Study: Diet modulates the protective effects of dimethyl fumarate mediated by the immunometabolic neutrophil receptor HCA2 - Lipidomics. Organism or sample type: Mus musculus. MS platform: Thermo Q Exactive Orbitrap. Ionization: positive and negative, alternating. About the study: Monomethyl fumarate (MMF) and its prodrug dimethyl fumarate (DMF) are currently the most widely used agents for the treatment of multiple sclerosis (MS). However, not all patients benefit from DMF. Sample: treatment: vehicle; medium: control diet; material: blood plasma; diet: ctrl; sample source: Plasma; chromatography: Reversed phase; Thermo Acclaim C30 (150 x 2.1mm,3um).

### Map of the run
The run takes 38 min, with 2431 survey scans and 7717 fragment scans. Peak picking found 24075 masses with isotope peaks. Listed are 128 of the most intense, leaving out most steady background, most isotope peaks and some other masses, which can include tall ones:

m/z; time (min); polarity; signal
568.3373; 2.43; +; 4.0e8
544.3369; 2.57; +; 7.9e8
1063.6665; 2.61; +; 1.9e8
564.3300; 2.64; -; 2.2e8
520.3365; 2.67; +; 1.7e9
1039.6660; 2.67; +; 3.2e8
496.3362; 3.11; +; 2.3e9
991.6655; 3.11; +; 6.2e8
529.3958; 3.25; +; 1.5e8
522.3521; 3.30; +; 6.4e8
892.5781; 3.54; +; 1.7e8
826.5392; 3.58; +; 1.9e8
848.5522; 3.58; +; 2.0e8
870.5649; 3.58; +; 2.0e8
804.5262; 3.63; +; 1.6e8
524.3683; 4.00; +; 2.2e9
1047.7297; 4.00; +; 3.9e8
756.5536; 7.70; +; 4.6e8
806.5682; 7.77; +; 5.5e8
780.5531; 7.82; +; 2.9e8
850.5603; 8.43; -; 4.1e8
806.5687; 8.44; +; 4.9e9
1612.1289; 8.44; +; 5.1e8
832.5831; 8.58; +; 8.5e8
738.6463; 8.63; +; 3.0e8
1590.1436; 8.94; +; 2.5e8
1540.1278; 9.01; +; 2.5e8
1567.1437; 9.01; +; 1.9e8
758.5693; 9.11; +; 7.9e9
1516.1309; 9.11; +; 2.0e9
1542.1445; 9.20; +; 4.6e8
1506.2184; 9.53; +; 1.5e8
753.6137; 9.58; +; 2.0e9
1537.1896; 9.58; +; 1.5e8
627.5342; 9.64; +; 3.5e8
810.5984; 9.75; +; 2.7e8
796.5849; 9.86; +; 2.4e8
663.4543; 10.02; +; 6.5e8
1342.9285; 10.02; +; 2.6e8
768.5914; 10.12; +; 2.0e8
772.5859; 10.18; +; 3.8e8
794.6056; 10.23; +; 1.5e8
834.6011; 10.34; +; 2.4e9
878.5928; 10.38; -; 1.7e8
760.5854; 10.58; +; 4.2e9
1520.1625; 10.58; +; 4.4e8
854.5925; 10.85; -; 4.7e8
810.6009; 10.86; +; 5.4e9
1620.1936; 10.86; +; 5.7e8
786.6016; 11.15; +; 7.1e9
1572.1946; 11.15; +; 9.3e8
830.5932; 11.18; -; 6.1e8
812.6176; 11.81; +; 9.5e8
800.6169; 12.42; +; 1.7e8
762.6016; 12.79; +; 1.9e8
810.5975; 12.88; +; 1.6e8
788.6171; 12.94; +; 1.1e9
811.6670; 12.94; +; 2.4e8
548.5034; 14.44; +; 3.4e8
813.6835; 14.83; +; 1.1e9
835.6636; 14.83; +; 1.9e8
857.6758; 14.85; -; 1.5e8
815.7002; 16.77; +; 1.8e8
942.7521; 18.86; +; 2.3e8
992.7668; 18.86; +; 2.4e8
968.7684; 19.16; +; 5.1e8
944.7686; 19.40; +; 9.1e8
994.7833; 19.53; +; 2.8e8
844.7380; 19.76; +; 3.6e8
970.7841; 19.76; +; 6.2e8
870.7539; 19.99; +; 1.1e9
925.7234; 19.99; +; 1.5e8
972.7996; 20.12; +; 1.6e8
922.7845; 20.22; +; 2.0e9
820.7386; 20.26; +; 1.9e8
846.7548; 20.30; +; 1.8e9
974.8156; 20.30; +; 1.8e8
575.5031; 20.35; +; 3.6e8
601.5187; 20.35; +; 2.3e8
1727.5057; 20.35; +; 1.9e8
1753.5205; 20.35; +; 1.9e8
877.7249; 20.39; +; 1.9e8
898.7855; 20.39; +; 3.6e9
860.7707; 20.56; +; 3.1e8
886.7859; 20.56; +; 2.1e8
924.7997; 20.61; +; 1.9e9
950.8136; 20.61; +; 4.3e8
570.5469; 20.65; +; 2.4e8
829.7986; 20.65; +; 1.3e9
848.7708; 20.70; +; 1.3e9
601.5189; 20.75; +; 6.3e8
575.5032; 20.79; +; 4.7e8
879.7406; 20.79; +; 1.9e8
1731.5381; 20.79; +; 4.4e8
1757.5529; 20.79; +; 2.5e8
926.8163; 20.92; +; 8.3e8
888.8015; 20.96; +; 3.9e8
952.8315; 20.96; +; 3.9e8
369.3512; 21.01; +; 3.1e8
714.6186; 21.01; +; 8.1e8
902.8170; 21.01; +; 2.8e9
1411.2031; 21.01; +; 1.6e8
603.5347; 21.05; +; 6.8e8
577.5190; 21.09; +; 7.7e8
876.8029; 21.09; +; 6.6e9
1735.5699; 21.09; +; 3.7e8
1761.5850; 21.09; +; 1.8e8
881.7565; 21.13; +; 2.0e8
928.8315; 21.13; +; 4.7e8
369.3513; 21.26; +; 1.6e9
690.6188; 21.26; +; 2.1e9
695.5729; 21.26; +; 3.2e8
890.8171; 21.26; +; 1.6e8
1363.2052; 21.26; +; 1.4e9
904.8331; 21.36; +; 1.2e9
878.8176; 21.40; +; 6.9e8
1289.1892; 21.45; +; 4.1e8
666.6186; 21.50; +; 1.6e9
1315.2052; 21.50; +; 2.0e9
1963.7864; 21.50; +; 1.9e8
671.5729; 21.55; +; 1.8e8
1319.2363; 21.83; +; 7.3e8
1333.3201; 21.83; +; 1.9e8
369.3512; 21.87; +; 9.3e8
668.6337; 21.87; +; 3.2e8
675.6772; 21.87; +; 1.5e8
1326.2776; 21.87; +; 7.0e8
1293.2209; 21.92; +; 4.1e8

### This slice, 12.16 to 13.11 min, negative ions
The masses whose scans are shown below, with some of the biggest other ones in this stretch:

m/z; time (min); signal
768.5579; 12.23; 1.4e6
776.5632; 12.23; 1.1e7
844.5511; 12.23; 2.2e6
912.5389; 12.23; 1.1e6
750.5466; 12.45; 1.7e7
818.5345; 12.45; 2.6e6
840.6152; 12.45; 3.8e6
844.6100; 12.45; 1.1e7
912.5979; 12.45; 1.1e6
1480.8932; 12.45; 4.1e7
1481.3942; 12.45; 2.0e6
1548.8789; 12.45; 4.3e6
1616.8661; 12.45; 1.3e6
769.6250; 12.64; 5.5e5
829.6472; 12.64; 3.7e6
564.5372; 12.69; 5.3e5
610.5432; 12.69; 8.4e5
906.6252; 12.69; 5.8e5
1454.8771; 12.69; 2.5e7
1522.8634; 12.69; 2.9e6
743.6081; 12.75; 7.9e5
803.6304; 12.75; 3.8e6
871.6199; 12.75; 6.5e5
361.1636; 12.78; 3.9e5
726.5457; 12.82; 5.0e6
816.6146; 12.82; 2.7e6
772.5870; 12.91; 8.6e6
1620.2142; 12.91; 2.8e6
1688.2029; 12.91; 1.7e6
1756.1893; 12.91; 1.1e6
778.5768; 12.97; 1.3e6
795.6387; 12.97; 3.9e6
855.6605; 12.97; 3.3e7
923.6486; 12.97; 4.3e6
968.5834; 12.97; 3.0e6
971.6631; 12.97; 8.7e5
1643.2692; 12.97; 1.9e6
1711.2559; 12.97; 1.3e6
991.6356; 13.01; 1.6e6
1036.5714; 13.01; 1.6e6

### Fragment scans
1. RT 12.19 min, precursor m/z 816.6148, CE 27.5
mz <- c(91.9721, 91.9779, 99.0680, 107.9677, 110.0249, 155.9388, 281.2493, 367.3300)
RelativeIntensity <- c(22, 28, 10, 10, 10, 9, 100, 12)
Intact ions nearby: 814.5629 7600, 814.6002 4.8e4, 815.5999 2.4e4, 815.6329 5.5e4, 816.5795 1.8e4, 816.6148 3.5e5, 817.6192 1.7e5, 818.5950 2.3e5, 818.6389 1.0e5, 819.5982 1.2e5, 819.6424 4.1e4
Ion C45H87NO9P-, likely [M+HCOO]- of C44H86NO7P; structure open. This scan alone may not settle the call.

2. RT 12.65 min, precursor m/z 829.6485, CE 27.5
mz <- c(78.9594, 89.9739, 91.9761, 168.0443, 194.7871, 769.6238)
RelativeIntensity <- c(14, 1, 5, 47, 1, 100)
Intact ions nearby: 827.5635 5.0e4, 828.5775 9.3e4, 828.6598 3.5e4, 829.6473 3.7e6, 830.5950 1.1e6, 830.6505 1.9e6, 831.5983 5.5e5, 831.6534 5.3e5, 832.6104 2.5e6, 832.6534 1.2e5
[M+HCOO]- of SM 40:2;O2, C45H89N2O6P.

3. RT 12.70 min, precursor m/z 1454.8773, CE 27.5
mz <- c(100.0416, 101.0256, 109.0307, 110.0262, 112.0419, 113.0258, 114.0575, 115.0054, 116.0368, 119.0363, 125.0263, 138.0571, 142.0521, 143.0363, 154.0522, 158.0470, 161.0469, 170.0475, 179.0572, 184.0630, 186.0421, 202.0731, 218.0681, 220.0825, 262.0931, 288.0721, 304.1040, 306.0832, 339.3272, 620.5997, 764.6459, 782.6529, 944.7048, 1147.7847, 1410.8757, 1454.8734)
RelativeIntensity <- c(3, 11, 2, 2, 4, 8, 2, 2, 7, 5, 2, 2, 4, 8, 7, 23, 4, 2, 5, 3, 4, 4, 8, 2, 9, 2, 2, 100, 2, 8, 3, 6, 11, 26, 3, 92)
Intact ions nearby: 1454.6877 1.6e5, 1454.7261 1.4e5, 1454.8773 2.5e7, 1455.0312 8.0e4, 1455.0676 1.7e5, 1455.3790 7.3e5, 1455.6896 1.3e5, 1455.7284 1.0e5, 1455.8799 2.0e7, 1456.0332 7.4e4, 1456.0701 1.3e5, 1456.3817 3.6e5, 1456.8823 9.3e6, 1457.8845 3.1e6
Ion formula probably C71H128N3O27-. Likely class: Sphingolipids.

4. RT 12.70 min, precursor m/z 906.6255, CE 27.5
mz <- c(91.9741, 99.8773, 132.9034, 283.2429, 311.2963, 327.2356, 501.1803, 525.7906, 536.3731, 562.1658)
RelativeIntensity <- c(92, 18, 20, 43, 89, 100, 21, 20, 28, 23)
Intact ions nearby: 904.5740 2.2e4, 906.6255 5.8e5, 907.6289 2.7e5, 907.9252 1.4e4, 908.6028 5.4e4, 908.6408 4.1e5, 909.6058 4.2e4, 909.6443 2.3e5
A weak lead: PC 42:6, C50H88NO8P, [M+HCOO]-.

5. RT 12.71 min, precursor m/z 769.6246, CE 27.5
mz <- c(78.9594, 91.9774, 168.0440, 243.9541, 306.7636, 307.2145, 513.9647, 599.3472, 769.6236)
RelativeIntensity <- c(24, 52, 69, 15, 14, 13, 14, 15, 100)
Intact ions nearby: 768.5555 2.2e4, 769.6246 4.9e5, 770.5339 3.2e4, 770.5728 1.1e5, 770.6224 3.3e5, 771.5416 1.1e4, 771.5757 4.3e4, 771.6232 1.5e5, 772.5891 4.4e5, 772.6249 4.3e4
Appears at about the same time as scan 2, which has this ion among its fragments, so it may be a piece formed before the scan. Going by this scan only: A weak lead: SM 39:2;O2, C44H87N2O6P, [M-H]-.

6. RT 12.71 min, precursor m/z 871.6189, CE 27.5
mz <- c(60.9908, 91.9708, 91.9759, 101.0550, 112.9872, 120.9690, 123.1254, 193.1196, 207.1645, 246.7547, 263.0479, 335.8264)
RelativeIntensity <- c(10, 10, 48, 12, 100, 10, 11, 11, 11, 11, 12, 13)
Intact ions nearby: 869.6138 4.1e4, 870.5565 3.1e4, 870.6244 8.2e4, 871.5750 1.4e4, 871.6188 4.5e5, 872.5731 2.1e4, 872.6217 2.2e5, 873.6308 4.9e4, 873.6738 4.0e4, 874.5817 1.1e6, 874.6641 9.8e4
Ion formula probably C48H89NO10P-.

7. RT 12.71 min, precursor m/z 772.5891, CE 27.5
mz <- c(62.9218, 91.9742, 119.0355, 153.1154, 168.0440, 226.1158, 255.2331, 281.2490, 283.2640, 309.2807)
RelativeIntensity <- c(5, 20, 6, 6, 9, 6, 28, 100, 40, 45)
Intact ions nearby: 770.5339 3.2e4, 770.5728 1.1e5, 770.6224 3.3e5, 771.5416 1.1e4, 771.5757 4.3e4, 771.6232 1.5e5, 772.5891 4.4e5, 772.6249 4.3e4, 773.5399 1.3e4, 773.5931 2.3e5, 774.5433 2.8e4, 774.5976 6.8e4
Ion C43H83NO8P-, likely [M-H]- of C43H84NO8P; structure open. Likely class: Glycerophospholipids.

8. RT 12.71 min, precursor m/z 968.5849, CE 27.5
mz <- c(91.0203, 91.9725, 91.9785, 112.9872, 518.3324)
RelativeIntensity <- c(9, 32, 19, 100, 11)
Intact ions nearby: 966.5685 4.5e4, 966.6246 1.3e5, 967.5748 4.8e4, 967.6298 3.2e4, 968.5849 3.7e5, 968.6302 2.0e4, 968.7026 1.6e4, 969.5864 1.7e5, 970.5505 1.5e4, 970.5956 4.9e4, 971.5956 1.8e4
Ion formula probably C49H86F3NO12P-. This ion alone may not settle the call.

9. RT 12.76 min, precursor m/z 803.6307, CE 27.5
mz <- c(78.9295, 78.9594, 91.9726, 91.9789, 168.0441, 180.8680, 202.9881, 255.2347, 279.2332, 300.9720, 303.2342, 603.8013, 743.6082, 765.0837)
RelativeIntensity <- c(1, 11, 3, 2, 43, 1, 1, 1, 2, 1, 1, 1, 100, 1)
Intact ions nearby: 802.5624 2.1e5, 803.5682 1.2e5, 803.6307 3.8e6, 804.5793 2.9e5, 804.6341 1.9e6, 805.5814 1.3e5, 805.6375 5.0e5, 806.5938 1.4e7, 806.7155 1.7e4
Fragment formulas: 743.6082 C42H84N2O6P-, 168.0441 C4H11NO4P-. Fragments are those of a sphingomyelin. Mass fits SM 38:1;O2, C43H87N2O6P, as [M+HCOO]-.

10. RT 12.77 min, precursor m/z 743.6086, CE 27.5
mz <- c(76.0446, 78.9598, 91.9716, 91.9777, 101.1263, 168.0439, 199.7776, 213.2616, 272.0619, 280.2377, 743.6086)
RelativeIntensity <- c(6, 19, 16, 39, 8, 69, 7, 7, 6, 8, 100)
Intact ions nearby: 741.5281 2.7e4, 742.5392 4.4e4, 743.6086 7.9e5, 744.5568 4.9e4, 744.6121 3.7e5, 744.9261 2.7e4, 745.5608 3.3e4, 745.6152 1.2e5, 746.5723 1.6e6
Elutes with scan 9, which has this ion among its fragments, so it may be a piece formed before the scan. Without that clue: Fragments: 168.0439 C4H11NO4P-, 78.9598 O3P-. A weak lead: SM 37:1;O2, C42H85N2O6P, [M-H]-.

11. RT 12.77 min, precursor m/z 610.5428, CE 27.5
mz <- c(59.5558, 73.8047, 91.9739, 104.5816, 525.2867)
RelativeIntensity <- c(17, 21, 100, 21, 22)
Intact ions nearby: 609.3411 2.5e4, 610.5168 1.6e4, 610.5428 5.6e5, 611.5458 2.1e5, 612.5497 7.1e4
Ion formula probably C37H72NO5-. This scan alone may not settle the call.

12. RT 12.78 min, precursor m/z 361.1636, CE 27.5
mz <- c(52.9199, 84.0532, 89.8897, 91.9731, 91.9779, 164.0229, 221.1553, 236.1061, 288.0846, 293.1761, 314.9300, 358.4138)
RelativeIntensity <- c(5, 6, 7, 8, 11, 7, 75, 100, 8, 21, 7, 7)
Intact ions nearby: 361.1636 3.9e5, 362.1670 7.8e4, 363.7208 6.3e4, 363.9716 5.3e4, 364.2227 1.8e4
Ion C18H26NaO6-, likely [M-H+HCOONa]- of C17H26O4; structure open. This ion alone may not settle the call.

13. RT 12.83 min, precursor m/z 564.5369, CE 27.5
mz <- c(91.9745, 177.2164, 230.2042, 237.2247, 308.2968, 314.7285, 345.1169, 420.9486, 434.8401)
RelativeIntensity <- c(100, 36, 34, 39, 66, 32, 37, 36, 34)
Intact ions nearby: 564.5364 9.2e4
Ion formula probably C36H70NO3-. Much of the strong signal is not assigned to this ion.

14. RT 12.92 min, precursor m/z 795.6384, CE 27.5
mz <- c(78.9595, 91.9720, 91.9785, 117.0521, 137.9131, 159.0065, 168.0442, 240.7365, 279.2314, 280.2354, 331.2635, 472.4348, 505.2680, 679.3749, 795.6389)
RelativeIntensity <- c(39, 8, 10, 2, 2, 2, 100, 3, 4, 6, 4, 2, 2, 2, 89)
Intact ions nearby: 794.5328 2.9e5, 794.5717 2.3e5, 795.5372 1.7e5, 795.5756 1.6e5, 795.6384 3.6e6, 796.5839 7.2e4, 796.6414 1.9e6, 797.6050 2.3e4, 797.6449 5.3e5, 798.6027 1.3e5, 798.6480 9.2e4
Peaks explained: 168.0442 C4H11NO4P-, 78.9595 O3P-. Probably SM 41:3;O2, C46H89N2O6P, as [M-H]-.

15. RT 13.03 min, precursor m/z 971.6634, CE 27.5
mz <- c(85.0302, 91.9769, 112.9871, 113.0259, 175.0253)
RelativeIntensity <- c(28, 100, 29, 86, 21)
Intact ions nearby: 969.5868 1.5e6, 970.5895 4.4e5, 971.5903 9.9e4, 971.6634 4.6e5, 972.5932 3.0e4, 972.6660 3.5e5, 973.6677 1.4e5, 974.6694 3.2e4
Low-mass fragments fit 113.0259 C5H5O3-, 85.0302 C4H5O2-. Possible markers: 113.0259 (hexuronic acid or hexose fragment). Formula: undetermined. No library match.

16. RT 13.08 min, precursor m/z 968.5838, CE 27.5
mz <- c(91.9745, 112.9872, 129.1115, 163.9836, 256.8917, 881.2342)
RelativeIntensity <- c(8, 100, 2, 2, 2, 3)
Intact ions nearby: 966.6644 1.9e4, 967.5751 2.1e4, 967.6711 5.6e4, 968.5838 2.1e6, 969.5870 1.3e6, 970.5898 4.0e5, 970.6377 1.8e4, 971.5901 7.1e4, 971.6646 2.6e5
Ion formula probably C49H86F3NO12P-. This ion alone may not settle the call.

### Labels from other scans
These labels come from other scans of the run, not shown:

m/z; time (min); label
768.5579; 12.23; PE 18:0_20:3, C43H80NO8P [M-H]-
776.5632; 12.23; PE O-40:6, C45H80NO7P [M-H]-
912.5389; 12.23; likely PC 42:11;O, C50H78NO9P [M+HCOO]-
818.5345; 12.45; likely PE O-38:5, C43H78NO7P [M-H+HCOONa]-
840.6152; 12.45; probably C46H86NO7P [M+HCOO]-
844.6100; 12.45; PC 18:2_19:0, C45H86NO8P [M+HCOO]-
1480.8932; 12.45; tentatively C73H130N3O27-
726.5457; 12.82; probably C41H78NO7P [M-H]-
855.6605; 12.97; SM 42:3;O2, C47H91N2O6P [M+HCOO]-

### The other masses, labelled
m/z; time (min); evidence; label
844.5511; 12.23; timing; probably [M-H+HCOONa]- of the molecule that gives 776.5632 (PE O-40:6)
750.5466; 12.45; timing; probably [M-H]- of the molecule that gives 818.5345 (likely PE O-38:5)
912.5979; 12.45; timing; probably [M+HCOO+HCOONa]- of the molecule that gives 844.6100 (PC 18:2_19:0)
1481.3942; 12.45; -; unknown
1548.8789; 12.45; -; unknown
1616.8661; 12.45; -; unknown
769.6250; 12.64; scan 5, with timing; tentatively SM 39:2;O2, C44H87N2O6P [M-H]-, though it may just be an in-source fragment of the molecule that gives 829.6472 (SM 40:2;O2)
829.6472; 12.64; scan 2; SM 40:2;O2, C45H89N2O6P [M+HCOO]-
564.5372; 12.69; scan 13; tentatively C36H70NO3- (the spectrum may be mixed)
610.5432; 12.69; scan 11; tentatively C37H72NO5-
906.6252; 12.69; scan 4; tentatively PC 42:6, C50H88NO8P [M+HCOO]-
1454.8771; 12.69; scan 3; tentatively C71H128N3O27-
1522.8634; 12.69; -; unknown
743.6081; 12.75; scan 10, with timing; tentatively SM 37:1;O2, C42H85N2O6P [M-H]-, though it may just be an in-source fragment of the molecule that gives 803.6304 (SM 38:1;O2)
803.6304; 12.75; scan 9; SM 38:1;O2, C43H87N2O6P [M+HCOO]-
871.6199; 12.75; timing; probably [M+HCOO+HCOONa]- of the molecule that gives 803.6304 (SM 38:1;O2)
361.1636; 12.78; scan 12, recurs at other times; probably C17H26O4 [M-H+HCOONa]- (perhaps background, or a peak's tail)
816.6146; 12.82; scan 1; probably C44H86NO7P [M+HCOO]-
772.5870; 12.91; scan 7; probably C43H84NO8P [M-H]-
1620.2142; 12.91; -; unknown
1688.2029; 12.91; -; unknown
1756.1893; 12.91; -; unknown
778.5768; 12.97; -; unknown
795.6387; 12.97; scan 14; likely SM 41:3;O2, C46H89N2O6P [M-H]-
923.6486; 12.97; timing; probably [M+HCOO+HCOONa]- of the molecule that gives 855.6605 (SM 42:3;O2)
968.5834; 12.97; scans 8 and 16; tentatively C49H86F3NO12P-
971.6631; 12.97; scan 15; unknown
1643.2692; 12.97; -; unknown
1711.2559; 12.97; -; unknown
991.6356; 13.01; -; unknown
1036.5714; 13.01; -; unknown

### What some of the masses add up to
- At 12.23 min, 2 masses probably come from one molecule, PE O-40:6 (C45H80NO7P): 776.5632 [M-H]- and 844.5511 [M-H+HCOONa]-.
- At 12.45 min, 2 masses probably come from one molecule, PC 18:2_19:0 (C45H86NO8P): 844.6100 [M+HCOO]- and 912.5979 [M+HCOO+HCOONa]-.
- At 12.45 min, 2 masses probably come from one molecule, likely PE O-38:5 (C43H78NO7P): 818.5345 [M-H+HCOONa]- and 750.5466 [M-H]-.
- At 12.75 min, 2 masses probably come from one molecule, SM 38:1;O2 (C43H87N2O6P): 803.6304 [M+HCOO]- and 871.6199 [M+HCOO+HCOONa]-.
- At 12.97 min, 2 masses probably come from one molecule, SM 42:3;O2 (C47H91N2O6P): 855.6605 [M+HCOO]- and 923.6486 [M+HCOO+HCOONa]-.